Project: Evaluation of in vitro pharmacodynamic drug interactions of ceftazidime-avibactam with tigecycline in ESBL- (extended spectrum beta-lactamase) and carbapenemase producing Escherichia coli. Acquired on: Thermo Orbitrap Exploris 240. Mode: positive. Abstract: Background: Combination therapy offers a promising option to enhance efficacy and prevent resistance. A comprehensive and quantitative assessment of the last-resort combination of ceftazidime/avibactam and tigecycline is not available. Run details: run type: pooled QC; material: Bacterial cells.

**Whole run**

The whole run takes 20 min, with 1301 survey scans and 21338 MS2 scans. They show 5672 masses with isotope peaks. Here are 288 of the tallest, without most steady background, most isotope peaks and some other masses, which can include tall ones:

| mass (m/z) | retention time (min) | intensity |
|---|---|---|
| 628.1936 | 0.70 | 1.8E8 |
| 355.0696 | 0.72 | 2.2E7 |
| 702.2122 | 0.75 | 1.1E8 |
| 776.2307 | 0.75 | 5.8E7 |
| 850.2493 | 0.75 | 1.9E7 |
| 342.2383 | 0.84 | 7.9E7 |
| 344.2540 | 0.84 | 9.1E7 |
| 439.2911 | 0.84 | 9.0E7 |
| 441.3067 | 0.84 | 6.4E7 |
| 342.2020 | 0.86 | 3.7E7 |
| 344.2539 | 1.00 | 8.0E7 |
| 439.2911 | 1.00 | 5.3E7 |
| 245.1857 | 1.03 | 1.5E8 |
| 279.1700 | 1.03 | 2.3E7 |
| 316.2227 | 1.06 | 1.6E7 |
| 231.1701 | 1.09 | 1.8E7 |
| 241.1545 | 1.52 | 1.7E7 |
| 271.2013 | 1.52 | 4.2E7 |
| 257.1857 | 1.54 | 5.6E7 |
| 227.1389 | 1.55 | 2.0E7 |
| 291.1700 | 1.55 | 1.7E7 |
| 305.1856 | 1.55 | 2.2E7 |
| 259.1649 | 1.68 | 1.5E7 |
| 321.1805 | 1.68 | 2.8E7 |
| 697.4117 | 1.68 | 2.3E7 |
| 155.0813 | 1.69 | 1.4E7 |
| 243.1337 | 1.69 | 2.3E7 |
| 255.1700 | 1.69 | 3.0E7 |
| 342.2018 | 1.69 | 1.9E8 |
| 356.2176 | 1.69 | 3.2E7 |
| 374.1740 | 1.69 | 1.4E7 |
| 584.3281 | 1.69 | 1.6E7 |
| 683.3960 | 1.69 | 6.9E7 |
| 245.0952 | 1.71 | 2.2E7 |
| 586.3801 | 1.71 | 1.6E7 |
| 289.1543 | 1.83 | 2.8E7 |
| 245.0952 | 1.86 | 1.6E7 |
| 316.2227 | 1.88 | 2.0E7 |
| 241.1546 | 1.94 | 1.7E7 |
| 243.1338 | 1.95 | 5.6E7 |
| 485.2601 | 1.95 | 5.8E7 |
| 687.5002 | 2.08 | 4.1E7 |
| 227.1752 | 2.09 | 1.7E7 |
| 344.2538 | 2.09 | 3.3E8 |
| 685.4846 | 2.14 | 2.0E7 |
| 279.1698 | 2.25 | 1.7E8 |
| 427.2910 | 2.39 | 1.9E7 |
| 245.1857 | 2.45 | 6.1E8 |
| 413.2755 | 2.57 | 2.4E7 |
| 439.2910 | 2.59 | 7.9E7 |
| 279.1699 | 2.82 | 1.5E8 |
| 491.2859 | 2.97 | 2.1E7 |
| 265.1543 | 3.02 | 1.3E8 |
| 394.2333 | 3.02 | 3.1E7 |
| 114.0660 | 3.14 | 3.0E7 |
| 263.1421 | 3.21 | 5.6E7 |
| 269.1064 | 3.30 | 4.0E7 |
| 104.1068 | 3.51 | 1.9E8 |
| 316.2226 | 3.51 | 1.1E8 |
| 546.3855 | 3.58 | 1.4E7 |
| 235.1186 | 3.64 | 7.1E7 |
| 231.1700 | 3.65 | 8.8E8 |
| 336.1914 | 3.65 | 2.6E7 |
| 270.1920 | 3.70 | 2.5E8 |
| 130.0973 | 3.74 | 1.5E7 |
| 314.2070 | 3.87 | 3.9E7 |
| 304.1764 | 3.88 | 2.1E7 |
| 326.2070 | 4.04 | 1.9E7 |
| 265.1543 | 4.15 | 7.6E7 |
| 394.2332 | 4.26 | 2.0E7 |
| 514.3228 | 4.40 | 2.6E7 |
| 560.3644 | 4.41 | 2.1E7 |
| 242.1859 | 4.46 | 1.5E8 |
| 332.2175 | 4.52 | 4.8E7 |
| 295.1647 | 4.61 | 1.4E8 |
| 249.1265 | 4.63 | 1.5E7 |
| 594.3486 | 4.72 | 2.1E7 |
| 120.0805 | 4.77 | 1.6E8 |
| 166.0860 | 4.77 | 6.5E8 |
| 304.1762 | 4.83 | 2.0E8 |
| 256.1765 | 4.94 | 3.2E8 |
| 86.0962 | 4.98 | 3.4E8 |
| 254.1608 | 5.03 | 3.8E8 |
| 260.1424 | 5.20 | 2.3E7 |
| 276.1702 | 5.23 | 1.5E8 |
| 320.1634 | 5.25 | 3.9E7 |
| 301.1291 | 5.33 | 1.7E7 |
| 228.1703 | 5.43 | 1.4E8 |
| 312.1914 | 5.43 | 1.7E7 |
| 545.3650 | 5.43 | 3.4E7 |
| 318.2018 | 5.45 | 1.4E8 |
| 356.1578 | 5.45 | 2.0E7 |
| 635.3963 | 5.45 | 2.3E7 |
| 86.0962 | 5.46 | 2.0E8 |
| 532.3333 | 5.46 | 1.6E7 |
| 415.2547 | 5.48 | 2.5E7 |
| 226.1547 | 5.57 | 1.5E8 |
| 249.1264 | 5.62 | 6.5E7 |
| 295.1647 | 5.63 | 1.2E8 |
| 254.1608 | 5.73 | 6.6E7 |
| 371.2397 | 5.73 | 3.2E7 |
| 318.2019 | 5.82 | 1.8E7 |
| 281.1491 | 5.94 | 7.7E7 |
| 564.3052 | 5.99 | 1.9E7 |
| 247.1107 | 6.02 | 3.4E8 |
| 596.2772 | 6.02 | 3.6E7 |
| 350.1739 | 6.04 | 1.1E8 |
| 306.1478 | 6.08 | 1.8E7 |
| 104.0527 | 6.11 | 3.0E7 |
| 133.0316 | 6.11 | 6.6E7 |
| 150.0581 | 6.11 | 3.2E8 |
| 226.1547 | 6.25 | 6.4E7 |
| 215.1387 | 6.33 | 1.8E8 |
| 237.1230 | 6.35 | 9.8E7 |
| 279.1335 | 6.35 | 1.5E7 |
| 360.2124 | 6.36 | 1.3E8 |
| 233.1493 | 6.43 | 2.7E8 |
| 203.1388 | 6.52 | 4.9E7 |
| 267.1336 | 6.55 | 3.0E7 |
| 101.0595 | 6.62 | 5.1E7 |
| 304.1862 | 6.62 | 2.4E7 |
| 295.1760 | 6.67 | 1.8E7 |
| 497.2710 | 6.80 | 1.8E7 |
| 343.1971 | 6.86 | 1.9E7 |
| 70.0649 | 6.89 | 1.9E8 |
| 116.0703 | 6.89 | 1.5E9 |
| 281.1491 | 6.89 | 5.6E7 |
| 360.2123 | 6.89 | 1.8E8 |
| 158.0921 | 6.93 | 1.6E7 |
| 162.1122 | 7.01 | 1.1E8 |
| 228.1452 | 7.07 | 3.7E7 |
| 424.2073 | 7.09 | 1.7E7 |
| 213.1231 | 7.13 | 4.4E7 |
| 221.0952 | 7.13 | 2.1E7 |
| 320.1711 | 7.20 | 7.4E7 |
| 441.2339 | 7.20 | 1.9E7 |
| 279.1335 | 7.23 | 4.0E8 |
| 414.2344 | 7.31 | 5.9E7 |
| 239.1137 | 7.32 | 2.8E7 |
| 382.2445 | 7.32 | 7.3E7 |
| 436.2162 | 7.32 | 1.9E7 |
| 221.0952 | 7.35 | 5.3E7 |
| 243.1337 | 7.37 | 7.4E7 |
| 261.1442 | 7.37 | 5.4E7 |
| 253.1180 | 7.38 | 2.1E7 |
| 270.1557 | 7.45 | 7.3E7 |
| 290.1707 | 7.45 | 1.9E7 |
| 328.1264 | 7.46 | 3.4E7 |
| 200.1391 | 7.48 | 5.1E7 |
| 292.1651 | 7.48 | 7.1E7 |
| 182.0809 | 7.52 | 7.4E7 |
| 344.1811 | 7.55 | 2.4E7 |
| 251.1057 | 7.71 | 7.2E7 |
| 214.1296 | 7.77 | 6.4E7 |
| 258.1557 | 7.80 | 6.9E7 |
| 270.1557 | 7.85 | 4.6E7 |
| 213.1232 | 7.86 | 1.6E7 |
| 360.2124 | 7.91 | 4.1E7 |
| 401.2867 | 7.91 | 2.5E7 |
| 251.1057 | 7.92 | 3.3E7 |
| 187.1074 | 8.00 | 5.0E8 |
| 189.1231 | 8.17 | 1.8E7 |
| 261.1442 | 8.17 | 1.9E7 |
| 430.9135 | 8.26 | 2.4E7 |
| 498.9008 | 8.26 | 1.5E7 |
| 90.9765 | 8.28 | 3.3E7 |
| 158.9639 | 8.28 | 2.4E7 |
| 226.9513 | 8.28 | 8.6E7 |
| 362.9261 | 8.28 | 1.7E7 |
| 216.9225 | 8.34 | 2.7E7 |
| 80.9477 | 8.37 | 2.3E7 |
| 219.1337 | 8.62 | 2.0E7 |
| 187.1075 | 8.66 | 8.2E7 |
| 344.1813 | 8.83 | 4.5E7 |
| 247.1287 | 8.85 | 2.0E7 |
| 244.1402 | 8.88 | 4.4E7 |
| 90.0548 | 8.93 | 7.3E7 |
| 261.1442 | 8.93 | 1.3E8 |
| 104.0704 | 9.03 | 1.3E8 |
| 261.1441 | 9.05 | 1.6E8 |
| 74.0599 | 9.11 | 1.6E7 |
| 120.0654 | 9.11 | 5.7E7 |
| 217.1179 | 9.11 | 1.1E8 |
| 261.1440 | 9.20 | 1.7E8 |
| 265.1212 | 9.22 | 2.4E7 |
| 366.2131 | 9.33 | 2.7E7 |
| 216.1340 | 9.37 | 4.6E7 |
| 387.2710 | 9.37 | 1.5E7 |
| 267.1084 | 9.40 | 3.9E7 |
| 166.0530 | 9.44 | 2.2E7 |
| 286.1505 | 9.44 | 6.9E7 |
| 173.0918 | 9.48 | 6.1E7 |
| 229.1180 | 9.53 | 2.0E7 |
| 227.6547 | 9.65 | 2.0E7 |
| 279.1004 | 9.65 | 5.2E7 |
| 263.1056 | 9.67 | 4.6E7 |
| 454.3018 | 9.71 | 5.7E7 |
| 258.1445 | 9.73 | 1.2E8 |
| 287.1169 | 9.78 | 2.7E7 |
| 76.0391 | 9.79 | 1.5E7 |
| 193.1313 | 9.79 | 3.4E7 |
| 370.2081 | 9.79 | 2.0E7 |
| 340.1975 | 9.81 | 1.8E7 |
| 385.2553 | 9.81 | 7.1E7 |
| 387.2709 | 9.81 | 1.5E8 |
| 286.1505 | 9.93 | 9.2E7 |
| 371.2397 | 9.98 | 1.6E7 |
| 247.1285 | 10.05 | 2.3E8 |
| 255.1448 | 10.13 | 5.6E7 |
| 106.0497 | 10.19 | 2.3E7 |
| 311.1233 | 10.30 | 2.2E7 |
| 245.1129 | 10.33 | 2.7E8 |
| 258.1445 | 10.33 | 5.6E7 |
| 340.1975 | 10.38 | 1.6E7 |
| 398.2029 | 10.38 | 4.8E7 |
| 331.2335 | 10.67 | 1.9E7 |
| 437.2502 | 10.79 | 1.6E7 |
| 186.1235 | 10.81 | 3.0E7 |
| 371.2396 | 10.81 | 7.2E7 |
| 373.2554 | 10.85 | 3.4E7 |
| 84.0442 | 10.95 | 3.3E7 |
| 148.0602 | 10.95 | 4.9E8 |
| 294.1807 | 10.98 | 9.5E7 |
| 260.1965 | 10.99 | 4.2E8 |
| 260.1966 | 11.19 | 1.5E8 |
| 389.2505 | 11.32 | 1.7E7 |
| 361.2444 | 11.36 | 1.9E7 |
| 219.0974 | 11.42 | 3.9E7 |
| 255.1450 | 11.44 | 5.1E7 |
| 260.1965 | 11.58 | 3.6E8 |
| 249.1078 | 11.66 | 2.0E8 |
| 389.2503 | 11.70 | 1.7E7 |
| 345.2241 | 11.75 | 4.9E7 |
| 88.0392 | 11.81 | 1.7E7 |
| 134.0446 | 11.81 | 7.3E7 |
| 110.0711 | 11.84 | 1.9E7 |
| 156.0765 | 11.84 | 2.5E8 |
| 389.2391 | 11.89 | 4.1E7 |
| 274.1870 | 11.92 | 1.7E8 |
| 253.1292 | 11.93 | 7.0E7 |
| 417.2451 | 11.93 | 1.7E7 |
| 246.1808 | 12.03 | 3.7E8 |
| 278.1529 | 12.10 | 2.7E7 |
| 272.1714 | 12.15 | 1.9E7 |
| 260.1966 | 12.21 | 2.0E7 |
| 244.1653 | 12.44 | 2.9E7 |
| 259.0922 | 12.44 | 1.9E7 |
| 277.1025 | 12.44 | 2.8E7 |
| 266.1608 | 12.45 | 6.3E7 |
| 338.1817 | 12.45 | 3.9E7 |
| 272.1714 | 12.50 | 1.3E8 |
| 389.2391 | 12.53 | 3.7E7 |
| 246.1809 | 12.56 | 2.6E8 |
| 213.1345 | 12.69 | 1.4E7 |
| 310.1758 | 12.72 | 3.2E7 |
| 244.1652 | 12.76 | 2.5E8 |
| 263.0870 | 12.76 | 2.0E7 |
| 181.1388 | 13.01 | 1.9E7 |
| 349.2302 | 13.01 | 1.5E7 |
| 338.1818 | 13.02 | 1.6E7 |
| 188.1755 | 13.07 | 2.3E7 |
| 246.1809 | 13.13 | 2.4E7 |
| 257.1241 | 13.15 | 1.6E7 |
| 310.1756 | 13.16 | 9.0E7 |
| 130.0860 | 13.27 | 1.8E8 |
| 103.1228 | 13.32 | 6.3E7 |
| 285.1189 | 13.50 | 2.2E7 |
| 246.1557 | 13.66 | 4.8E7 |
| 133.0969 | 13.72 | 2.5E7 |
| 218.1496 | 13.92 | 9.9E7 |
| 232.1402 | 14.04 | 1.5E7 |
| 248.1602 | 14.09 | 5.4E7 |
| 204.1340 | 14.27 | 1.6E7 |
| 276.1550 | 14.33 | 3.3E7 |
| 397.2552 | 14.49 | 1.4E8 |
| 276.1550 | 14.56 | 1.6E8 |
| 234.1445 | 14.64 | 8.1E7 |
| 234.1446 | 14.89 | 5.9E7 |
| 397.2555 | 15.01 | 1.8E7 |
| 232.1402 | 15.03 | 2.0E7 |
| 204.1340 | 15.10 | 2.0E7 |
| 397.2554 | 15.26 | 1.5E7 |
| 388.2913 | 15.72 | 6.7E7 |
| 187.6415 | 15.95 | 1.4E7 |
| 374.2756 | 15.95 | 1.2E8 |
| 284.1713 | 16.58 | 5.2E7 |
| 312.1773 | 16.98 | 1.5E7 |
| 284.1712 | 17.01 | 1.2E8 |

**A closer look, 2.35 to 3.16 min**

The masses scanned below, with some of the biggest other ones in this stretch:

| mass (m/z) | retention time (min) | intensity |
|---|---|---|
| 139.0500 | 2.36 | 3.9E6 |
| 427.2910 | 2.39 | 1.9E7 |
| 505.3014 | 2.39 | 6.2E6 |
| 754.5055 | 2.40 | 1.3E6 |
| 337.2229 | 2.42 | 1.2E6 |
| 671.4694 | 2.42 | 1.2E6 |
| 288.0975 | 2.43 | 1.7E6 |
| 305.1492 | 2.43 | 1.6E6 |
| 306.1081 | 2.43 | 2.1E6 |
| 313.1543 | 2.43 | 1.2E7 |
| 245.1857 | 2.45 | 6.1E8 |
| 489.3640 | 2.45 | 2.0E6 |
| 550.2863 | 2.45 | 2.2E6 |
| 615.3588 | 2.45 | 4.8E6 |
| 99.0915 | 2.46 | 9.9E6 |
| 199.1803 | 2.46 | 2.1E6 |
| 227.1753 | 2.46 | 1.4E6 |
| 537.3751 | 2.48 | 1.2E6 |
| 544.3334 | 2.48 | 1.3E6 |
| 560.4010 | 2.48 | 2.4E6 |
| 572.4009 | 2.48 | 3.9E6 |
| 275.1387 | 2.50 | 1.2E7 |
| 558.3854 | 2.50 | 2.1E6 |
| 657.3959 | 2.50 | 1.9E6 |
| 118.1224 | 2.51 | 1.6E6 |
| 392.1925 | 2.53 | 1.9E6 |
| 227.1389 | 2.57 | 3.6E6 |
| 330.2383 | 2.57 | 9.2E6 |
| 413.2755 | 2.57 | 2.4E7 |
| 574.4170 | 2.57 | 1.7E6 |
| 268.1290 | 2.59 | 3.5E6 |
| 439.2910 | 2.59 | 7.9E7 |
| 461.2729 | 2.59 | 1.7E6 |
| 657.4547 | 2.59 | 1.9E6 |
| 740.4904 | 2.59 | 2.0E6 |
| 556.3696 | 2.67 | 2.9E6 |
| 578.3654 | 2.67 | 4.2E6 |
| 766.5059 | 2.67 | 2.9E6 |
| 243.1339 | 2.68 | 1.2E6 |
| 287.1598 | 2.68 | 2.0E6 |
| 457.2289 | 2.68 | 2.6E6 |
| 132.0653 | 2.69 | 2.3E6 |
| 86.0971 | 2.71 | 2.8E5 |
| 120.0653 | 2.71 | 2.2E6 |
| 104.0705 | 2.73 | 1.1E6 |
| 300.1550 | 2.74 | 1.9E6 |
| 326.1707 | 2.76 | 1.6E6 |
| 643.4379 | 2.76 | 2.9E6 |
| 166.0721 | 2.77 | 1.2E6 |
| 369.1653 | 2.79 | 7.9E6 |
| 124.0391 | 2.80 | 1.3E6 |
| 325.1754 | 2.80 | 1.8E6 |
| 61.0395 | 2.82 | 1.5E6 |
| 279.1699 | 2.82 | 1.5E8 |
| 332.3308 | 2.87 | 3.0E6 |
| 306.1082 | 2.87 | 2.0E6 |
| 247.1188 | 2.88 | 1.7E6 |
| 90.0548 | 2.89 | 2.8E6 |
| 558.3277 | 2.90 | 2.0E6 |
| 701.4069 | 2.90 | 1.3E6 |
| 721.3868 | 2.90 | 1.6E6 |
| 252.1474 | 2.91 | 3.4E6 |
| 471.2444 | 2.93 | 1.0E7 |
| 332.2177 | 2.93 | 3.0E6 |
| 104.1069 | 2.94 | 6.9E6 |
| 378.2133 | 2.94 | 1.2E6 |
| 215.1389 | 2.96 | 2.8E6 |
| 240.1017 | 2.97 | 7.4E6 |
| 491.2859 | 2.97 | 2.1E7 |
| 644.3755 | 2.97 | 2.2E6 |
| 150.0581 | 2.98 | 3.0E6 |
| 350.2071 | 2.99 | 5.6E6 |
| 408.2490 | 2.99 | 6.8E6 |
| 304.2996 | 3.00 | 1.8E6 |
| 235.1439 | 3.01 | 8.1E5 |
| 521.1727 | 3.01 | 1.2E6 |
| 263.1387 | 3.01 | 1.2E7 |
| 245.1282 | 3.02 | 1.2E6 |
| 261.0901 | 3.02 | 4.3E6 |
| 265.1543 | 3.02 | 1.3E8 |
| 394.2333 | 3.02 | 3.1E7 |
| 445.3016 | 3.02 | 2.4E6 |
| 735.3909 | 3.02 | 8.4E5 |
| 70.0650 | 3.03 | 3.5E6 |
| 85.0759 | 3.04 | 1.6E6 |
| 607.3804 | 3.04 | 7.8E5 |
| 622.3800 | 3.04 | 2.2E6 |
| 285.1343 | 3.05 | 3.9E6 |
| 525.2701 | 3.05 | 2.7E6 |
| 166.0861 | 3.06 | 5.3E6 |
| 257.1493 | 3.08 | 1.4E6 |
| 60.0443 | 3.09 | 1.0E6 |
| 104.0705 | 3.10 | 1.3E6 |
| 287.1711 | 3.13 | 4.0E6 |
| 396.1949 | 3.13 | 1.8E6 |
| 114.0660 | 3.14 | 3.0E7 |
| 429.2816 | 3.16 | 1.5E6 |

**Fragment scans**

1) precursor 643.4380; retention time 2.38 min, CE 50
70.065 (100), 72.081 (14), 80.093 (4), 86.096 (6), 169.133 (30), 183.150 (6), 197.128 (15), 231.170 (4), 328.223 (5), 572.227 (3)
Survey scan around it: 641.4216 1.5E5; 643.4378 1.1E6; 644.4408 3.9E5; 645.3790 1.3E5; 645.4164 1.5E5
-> Best ion formula, uncertain: C31H59N6O8+. Confidence 0.57.

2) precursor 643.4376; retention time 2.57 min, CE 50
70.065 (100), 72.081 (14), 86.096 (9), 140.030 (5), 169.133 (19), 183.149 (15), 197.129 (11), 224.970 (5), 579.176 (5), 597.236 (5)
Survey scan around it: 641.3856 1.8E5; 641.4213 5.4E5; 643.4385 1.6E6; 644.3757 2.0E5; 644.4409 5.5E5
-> Best ion formula, uncertain: C31H59N6O8+. Confidence 0.57.

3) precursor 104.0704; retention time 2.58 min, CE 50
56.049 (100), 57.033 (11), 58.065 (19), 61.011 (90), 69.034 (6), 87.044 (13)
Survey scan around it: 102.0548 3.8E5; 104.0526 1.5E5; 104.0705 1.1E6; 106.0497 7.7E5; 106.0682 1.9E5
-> Neutral losses: NH3 to 87.044, CH2O2 to 58.065. Ion C4H10NO2+, likely [M+H]+ of C4H9NO2; structure open. Confidence 0.86.
Candidates for C4H9NO2 [M+H]+, with the chance of each:
0.11 (3-aminooxetan-3-yl)methanol, NC1(CO)COC1
0.89 none of these

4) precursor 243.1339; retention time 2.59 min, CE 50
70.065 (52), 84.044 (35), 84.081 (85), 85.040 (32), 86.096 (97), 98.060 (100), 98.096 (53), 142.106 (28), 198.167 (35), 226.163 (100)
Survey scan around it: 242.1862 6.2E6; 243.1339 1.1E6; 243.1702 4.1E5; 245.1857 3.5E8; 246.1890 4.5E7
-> Ion C11H19N2O4+, likely [M+H]+ of C11H18N2O4; structure open. Confidence 0.75. Class: Carboxylic acids and derivatives.

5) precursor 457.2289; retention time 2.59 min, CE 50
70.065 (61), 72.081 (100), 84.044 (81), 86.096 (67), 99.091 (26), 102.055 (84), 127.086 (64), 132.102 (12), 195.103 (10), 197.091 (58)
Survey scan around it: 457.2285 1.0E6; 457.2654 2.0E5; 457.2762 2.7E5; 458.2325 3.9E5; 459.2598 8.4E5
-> By mass alone: 127.086 C6H11N2O+, 102.055 C4H8NO2+, 86.096 C5H12N+, 84.044 C4H6NO+, 72.081 C4H10N+. Candidate ion formulas, none certain: C20H33N4O8+, score 0.74. The first would be C20H32N4O8 as [M+H]+. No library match.

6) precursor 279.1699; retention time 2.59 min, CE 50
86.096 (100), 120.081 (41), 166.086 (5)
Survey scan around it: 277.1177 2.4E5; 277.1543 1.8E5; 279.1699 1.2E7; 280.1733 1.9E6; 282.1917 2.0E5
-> [M+H]+ of C15H22N2O3; a weak lead is H-Leu-Phe-OH, CC(C)CC(N)C(=O)NC(Cc1ccccc1)C(=O)O or something close to it. Confidence 0.53. Class: Carboxylic acids and derivatives.

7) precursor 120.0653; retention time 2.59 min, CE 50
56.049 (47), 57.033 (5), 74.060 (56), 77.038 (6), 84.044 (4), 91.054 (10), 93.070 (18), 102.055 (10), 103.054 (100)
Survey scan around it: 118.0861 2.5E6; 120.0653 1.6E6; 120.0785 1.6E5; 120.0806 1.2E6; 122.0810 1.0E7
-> Neutral losses: H2O to 102.055, CH2O2 to 74.060, CH2O2 + H2O to 56.049. Assigned ions: 102.055 C4H8NO2+, 74.060 C3H8NO+, 57.033 C3H5O+, 56.049 C3H6N+. The ion is C4H10NO3+.

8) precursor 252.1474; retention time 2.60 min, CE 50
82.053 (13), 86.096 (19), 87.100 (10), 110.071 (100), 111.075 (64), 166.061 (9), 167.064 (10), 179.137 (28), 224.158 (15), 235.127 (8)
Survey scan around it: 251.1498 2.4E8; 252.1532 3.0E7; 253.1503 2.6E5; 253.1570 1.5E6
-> By mass alone: 110.071 C5H8N3+, 86.096 C5H12N+. No formula scored well. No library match. The spectrum may be mixed.

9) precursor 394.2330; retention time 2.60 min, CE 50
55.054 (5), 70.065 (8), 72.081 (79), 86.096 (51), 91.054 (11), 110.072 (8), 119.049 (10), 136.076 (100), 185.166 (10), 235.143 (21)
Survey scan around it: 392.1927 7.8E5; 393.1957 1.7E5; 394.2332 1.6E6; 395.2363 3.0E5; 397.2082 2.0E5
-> Fragments: 136.076 C8H10NO+, 91.054 C7H7+, 86.096 C5H12N+, 72.081 C4H10N+. [M+H]+ of C20H31N3O5; a weak lead is Tyr-Val-Leu, CC(C)CC(NC(=O)C(NC(=O)C(N)Cc1ccc(O)cc1)C(C)C)C(=O)O or something close to it. Confidence 0.52.
Candidates for C20H31N3O5 [M+H]+, with the chance of each:
0.25 Tyr-Val-Leu, CC(C)CC(NC(=O)C(NC(=O)C(N)Cc1ccc(O)cc1)C(C)C)C(=O)O
0.07 Tyr-Val-Ile, CCC(C)C(NC(=O)C(NC(=O)C(N)Cc1ccc(O)cc1)C(C)C)C(=O)O
0.68 none of these

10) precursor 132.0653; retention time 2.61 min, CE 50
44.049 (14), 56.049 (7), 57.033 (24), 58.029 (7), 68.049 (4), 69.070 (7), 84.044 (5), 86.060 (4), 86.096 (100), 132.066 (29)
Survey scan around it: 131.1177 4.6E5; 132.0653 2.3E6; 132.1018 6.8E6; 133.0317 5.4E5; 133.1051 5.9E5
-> The ion is C5H10NO3+. Some main peaks are unassigned, so the spectrum may be mixed. The spectrum may be mixed.

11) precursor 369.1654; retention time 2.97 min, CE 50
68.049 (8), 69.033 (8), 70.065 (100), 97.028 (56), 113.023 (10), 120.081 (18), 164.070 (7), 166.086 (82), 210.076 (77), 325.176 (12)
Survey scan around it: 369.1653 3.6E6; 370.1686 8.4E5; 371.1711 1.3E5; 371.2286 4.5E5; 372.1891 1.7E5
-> Ion C17H25N2O7+, likely [M+H]+ of C17H24N2O7; structure open. Confidence 0.94. Class: Carboxylic acids and derivatives.

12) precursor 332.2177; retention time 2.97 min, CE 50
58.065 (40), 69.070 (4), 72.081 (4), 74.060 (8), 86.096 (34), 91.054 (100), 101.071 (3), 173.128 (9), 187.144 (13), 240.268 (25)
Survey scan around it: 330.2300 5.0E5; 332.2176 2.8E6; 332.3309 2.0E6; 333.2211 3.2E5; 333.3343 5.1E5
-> Ion C15H30N3O5+, likely [M+H]+ of C15H29N3O5; structure open. Confidence 0.98.
Candidates for C15H29N3O5 [M+H]+, with the chance of each:
0.50 Ile-Thr-Val, CCC(C)C(N)C(=O)NC(C(=O)NC(C(=O)O)C(C)C)C(C)O
0.08 Leu-Thr-Val, CC(C)CC(N)C(=O)NC(C(=O)NC(C(=O)O)C(C)C)C(C)O
0.42 none of these

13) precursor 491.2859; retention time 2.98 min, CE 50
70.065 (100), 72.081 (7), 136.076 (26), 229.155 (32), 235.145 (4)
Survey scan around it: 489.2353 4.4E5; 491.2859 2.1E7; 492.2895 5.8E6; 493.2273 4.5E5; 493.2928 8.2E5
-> Fragment formulas: 235.145 C13H19N2O2+, 229.155 C11H21N2O3+, 136.076 C8H10NO+, 72.081 C4H10N+, 70.065 C4H8N+. The ion is C25H39N4O6+. Confidence 1.00.

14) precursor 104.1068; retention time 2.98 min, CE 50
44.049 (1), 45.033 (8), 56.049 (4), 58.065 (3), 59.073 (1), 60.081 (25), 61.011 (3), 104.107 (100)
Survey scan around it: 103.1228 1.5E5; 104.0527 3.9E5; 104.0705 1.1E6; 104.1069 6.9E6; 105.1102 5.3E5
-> Losses: C3H9N (trimethylamine) to 45.033. Characteristic ions: 60.081 protonated trimethylamine, 58.065 dimethyliminium. [M]+ of Choline (C5H14NO); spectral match. C[N+](C)(C)CCO. (Organonitrogen compounds)

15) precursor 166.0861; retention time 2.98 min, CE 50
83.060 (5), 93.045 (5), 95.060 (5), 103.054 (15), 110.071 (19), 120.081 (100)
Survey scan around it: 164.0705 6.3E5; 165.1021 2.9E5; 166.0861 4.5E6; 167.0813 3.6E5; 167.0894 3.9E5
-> The ion is C9H12NO2+. Confidence 1.00. Class: Carboxylic acids and derivatives. May be an in-source fragment.

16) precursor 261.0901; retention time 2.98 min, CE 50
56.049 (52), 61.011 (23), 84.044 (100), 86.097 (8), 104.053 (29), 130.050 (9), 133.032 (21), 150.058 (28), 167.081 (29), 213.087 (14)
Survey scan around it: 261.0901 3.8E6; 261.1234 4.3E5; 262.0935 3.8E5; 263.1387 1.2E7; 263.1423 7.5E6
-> Assigned ions: 167.081 C8H11N2O2+, 104.053 C4H10NS+, 84.044 C4H6NO+. C10H16N2O4S, [M+H]+: PyroGlu-Met or an isomer (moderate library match). CSCCC(NC(=O)C1CCC(=O)N1)C(=O)O. Compound class: Carboxylic acids and derivatives.

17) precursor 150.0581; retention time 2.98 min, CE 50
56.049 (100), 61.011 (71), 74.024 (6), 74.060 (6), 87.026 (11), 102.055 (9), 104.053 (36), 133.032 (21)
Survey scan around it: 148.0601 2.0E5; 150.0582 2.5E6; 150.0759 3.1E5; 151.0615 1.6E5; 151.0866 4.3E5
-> The precursor loses H3N (ammonia) to 133.032, CH2O2 (formic acid (or H2O + CO)) to 104.053, CH4S (methanethiol) to 102.055. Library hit: Methionine; C5H11NO2S; [M+H]+; CSCCC(N)C(=O)O.

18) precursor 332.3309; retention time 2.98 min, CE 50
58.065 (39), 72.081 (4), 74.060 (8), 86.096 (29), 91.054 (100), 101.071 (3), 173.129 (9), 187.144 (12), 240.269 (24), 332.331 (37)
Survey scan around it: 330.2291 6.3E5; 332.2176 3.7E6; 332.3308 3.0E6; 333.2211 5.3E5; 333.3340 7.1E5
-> Benzyl-dimethyl-tetradecylammonium, CCCCCCCCCCCCCC[N+](C)(C)Cc1ccccc1 or a close isomer (C23H42N, [M]+). Confidence 0.92. Class: Benzene and substituted derivatives.

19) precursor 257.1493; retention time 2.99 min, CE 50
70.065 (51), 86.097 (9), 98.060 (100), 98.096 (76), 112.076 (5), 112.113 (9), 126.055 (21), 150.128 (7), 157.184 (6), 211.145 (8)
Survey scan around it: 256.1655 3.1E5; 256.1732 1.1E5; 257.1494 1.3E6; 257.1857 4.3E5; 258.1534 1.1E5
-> The ion is C12H21N2O4+. Confidence 0.90. Class: Carboxylic acids and derivatives.
Candidates for C12H20N2O4 [M+H]+, with the chance of each:
0.06 CCC(C)C(NC(=O)C1CCCN1C=O)C(=O)O (in silico)
0.04 CC(C)CC(NC(=O)C1CCCN1C=O)C(=O)O (in silico)
0.90 none of these

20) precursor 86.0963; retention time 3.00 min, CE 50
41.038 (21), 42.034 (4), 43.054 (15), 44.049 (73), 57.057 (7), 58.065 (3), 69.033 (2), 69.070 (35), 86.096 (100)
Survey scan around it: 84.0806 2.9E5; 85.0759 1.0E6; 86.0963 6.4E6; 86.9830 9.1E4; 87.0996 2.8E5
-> Assigned ions: 69.070 C5H9+, 58.065 C3H8N+, 44.049 C2H6N+, 43.054 C3H7+, 42.034 C2H4N+, 41.038 C3H5+. The ion is C5H12N+. Confidence 1.00.

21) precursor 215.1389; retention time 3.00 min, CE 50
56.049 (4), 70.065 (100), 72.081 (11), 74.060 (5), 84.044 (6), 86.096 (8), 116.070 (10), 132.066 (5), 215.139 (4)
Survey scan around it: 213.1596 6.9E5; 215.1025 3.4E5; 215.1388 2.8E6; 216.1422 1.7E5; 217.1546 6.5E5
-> [M+H]+ of C10H18N2O3. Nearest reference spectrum H-Pro-Val-OH, CC(C)C(NC(=O)C1CCCN1)C(=O)O; the fit is partial, so an isomer is as likely.

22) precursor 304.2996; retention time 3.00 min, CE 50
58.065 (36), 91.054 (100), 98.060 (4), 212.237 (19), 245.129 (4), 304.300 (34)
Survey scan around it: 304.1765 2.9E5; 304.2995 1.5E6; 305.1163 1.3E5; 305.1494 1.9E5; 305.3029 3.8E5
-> Assigned product ions: 212.237 C14H30N+, 91.054 C7H7+, 58.065 C3H8N+. The ion is C21H38N+. Confidence 1.00. Class: Benzene and substituted derivatives.

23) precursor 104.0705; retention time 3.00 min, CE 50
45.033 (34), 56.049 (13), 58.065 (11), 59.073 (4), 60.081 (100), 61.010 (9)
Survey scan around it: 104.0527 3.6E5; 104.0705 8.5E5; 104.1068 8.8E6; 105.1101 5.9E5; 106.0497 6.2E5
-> Ion C4H10NO2+, likely [M+H]+ of C4H9NO2; structure open. Confidence 0.95.
Candidates, with the chance of each:
0.10 3-aminoisobutanoic acid, CC(CN)C(=O)O as [M+H]+
0.06 carboxy(trimethyl)azanium, C[N+](C)(C)C(=O)O as [M]+
0.04 gamma-Aminobutyric acid, NCCCC(=O)O as [M+H]+
0.80 none of these

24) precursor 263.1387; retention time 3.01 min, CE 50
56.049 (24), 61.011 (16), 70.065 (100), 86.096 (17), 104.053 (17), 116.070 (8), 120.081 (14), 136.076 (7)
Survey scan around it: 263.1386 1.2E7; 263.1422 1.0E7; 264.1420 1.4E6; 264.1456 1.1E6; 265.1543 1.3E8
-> The ion is C14H19N2O3+. Confidence 0.99.

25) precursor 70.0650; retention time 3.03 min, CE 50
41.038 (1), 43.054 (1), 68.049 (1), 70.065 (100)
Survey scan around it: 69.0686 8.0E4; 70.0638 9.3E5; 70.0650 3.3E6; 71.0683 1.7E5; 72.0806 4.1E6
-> Neutral losses: HCN to 43.054. The ion is C4H8N+. May be an in-source fragment. Confidence 0.99.

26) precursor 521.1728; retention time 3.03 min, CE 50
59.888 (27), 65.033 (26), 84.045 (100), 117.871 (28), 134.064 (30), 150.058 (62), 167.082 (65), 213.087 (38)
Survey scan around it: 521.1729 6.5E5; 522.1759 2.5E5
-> Appears at about the same time as scan 16, and the two masses fit one molecule, C10H16N2O4S, as [M+H]+ there and [2M+H]+ here. So this ion is probably C20H33N4O8S2+.
Candidates, with the chance of each:
0.23 PyroGlu-Met, CSCCC(NC(=O)C1CCC(=O)N1)C(=O)O as [2M+H]+
0.03 CSCCC(NC(=O)C(CCC(=O)O)NC(=O)C(CCSC)NC(=O)C1CCC(=O)N1)C(=O)O as [M+H]+ (in silico)
0.03 CSCCC(NC(=O)C(CCSC)NC(=O)C(CCC(=O)O)NC(=O)C1CCC(=O)N1)C(=O)O as [M+H]+ (in silico)
0.71 none of these

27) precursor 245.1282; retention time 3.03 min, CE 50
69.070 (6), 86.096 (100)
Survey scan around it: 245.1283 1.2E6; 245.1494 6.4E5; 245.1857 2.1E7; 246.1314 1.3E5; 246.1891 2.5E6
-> Assigned ions: 86.096 C5H12N+, 69.070 C5H9+. [M+H]+ of C14H16N2O2; a weak lead is cyclo(L-Phe-D-Pro), O=C1NC(Cc2ccccc2)C(=O)N2CCCC12 or something close to it. Confidence 0.64. The spectrum may be mixed.
Candidates for C14H16N2O2 [M+H]+, with the chance of each:
0.33 cyclo(L-Phe-D-Pro), O=C1NC(Cc2ccccc2)C(=O)N2CCCC12
0.67 none of these

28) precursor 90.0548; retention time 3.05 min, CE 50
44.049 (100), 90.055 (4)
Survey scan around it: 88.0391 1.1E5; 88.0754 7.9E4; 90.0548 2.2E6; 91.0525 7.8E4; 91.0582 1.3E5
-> Neutral losses: CH2O2 to 44.049. Ion C3H8NO2+, likely [M+H]+ of C3H7NO2; structure open. This scan alone may not settle the call. Confidence 0.71.
Candidates for C3H7NO2 [M+H]+, with the chance of each:
0.31 Alanine, CC(N)C(=O)O
0.03 beta-Alanine, NCCC(=O)O
0.03 Sarcosine, CNCC(=O)O
0.63 none of these

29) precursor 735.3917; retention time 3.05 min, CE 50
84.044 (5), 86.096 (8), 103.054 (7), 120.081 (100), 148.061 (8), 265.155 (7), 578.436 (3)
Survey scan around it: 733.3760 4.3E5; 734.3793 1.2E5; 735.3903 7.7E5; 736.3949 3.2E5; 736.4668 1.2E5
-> Assigned product ions: 265.155 C14H21N2O3+, 120.081 C8H10N+, 103.054 C8H7+, 86.096 C5H12N+. Best ion formula, uncertain: C35H55N6O11+. Confidence 0.65.

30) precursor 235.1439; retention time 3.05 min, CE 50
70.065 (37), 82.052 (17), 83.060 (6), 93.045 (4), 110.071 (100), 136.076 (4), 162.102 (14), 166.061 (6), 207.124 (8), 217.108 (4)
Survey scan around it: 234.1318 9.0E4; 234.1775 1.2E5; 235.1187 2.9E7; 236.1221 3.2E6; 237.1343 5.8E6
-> Best ion formula, uncertain: C13H19N2O2+. Another ion of the same compound would help confirm this. The spectrum may be mixed.

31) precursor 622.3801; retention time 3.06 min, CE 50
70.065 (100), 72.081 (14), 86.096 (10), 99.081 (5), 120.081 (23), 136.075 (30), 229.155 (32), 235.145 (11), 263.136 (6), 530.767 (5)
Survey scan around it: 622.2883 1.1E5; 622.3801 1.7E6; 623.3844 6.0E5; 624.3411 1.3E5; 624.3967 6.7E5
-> By mass alone: 136.075 C8H10NO+, 120.081 C8H10N+, 86.096 C5H12N+, 72.081 C4H10N+, 70.065 C4H8N+. No formula scored well. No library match.

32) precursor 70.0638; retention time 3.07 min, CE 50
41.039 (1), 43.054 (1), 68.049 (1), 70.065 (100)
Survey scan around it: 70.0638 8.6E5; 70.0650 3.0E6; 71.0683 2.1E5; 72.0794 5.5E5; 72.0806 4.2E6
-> Assigned ions: 43.054 C3H7+, 41.039 C3H5+. Best ion formula, uncertain: C4H8N+. Confidence 0.88.

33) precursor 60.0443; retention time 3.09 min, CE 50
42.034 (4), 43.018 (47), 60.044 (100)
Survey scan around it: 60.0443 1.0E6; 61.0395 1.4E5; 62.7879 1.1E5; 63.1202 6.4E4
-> Neutral losses: NH3 to 43.018. The ion is C2H6NO+. May be an in-source fragment. Confidence 1.00.

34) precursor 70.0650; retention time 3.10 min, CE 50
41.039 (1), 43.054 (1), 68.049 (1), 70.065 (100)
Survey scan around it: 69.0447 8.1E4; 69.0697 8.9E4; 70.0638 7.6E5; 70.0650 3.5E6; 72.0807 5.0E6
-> Neutral losses: HCN to 43.054. Assigned ions: 43.054 C3H7+, 41.039 C3H5+. The ion is C4H8N+. May be an in-source fragment. Confidence 0.99.

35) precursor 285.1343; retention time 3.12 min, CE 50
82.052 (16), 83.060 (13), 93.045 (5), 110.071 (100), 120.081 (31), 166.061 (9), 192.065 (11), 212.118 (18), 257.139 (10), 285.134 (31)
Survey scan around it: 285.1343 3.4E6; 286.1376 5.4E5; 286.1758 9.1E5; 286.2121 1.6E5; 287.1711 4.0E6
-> Neutral losses: CO to 257.139. Peaks explained: 120.081 C8H10N+, 110.071 C5H8N3+. [M+H]+ of C15H16N4O2; probably CYCLO(-HIS-PHE), O=C1NC(Cc2cnc[nH]2)C(=O)NC1Cc1ccccc1 or a near isomer. Confidence 0.71. Class: Carboxylic acids and derivatives.

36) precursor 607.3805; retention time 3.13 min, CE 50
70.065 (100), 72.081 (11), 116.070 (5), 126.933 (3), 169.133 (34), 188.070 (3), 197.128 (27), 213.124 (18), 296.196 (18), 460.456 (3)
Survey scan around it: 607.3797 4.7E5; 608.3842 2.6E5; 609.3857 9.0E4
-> Peaks explained: 296.196 C15H26N3O3+, 213.124 C10H17N2O3+, 197.128 C10H17N2O2+, 169.133 C9H17N2O+, 72.081 C4H10N+, 70.065 C4H8N+. [M+H]+ of C30H50N6O7; a weak lead is CC(C)C(NC(=O)C1CCCN1)C(=O)NC(C(=O)NC(C(=O)N1CCCC1C(=O)N1CCCC1C(=O)O)C(C)C)C(C)C or something close to it. Confidence 0.59.

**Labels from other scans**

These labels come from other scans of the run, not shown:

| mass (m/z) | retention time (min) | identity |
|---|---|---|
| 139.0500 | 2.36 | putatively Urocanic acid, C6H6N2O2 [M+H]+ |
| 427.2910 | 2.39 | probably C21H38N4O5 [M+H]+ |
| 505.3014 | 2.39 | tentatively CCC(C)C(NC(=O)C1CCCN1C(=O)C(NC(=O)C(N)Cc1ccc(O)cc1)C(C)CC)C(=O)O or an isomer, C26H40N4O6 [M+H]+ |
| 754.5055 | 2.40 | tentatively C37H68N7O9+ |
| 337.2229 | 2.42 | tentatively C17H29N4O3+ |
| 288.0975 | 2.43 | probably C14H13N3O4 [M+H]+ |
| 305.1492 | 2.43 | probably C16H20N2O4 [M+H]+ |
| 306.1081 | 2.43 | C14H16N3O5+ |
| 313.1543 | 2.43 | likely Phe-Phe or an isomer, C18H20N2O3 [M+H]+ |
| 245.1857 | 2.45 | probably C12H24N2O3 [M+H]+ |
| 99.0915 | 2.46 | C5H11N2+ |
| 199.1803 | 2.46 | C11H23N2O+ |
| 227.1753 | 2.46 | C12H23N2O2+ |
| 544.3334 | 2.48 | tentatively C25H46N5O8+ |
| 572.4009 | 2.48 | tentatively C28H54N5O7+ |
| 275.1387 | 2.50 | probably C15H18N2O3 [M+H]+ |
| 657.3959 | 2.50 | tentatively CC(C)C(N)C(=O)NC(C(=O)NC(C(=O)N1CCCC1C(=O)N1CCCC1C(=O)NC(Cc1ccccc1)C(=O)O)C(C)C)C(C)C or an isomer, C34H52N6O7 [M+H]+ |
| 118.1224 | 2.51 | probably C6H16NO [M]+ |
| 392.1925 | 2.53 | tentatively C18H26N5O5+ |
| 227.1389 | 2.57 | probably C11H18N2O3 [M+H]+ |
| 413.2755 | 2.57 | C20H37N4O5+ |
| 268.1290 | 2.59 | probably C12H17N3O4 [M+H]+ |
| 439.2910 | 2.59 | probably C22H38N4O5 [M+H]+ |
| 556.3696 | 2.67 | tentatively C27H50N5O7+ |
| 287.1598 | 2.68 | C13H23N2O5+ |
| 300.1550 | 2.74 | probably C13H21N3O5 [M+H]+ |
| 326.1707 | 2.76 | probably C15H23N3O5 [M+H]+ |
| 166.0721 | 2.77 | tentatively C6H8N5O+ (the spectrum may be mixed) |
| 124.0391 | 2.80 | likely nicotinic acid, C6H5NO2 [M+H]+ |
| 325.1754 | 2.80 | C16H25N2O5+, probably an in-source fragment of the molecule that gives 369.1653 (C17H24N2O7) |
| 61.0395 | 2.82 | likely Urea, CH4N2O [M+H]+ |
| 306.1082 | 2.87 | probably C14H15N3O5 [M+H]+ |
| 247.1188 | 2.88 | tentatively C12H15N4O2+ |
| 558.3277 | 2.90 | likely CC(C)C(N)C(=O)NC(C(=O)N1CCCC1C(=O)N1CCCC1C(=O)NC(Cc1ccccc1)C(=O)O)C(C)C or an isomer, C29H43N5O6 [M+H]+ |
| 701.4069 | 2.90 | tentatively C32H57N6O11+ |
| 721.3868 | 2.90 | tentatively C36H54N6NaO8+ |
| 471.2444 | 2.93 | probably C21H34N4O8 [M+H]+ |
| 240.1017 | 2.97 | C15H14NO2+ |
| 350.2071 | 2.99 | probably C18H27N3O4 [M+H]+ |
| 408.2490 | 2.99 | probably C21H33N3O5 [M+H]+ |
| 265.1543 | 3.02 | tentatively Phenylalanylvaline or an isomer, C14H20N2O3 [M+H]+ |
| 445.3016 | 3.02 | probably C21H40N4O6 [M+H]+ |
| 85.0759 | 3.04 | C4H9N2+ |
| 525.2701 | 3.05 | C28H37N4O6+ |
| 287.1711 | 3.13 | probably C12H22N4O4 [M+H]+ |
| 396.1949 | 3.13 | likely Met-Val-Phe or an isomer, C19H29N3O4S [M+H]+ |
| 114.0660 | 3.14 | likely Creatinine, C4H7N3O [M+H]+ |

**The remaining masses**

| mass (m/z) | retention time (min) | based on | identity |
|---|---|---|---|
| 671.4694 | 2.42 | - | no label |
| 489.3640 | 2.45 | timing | probably [2M+H]+ of the molecule that gives 245.1857 (C12H24N2O3) |
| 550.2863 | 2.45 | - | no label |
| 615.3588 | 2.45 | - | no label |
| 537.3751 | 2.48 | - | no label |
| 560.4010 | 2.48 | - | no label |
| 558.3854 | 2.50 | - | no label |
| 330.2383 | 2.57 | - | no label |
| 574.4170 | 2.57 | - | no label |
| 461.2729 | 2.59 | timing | probably [M+Na]+ of the molecule that gives 439.2910 (C22H38N4O5) |
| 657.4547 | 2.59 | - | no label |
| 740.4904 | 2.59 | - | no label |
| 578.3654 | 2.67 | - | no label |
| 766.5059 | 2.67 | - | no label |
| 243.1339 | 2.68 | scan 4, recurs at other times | probably C11H18N2O4 [M+H]+ (perhaps background, or a peak's tail) |
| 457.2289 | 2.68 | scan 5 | no label |
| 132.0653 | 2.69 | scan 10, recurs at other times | probably C5H10NO3+ (the spectrum may be mixed) (perhaps background, or a peak's tail) |
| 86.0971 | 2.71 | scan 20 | C5H12N+ |
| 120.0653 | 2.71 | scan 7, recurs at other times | probably C4H10NO3+ (perhaps background, or a peak's tail) |
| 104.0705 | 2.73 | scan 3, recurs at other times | probably C4H9NO2 [M+H]+ (perhaps background, or a peak's tail) |
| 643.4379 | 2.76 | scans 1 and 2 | tentatively C31H59N6O8+ |
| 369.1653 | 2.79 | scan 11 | probably C17H24N2O7 [M+H]+ |
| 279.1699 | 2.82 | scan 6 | tentatively H-Leu-Phe-OH or an isomer, C15H22N2O3 [M+H]+ |
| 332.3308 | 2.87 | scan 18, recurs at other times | Benzyl-dimethyl-tetradecylammonium or an isomer, C23H42N [M]+, usually a lab contaminant (perhaps background, or a peak's tail) |
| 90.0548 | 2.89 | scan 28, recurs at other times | probably C3H7NO2 [M+H]+ (perhaps background, or a peak's tail) |
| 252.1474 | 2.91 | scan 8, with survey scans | probably an isotope peak of 251.1499 |
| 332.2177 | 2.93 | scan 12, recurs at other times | probably C15H29N3O5 [M+H]+ (perhaps background, or a peak's tail) |
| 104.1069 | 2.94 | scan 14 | putatively Choline, C5H14NO [M]+ |
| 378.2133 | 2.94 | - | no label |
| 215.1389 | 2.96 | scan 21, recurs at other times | tentatively H-Pro-Val-OH or an isomer, C10H18N2O3 [M+H]+ (perhaps background, or a peak's tail) |
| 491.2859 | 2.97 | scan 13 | C25H39N4O6+ |
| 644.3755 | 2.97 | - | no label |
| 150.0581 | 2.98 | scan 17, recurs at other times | putatively Methionine, C5H11NO2S [M+H]+ (perhaps background, or a peak's tail) |
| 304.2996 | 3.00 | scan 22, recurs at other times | C21H38N+ (perhaps background, or a peak's tail) |
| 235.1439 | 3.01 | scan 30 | tentatively C13H19N2O2+ (the spectrum may be mixed) |
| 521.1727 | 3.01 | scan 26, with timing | probably [2M+H]+ of the molecule that gives 261.0901 (tentatively PyroGlu-Met or an isomer) |
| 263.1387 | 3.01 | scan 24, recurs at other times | C14H19N2O3+ (perhaps background, or a peak's tail) |
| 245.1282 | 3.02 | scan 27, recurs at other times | tentatively cyclo(L-Phe-D-Pro) or an isomer, C14H16N2O2 [M+H]+ (the spectrum may be mixed) (perhaps background, or a peak's tail) |
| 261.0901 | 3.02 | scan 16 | tentatively PyroGlu-Met or an isomer, C10H16N2O4S [M+H]+ |
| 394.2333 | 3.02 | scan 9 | tentatively Tyr-Val-Leu or an isomer, C20H31N3O5 [M+H]+ |
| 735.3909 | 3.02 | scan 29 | tentatively C35H55N6O11+ |
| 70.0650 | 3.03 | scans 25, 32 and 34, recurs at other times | C4H8N+ (perhaps background, or a peak's tail) |
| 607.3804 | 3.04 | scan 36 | tentatively CC(C)C(NC(=O)C1CCCN1)C(=O)NC(C(=O)NC(C(=O)N1CCCC1C(=O)N1CCCC1C(=O)O)C(C)C)C(C)C or an isomer, C30H50N6O7 [M+H]+ |
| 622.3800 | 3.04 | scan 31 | no label |
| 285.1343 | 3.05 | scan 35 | likely CYCLO(-HIS-PHE) or an isomer, C15H16N4O2 [M+H]+ |
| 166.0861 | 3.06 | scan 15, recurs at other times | C9H12NO2+ (perhaps background, or a peak's tail) |
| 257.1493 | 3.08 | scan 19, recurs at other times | C12H21N2O4+ (perhaps background, or a peak's tail) |
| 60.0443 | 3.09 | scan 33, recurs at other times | C2H6NO+ (perhaps background, or a peak's tail) |
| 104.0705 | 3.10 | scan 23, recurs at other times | probably C4H9NO2 [M+H]+ (perhaps background, or a peak's tail) |
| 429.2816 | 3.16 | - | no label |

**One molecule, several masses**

- At 2.45 min, 2 masses probably come from one molecule, C12H24N2O3: 245.1857 [M+H]+ and 489.3640 [2M+H]+.
- At 2.59 min, 2 masses probably come from one molecule, C22H38N4O5: 439.2910 [M+H]+ and 461.2729 [M+Na]+.
- At 2.79 min, 2 masses probably come from one molecule, C17H24N2O7: 369.1653 [M+H]+ and 325.1754 fragment.
- At 3.02 min, 2 masses probably come from one molecule, tentatively PyroGlu-Met or an isomer (C10H16N2O4S): 261.0901 [M+H]+ and 521.1727 [2M+H]+.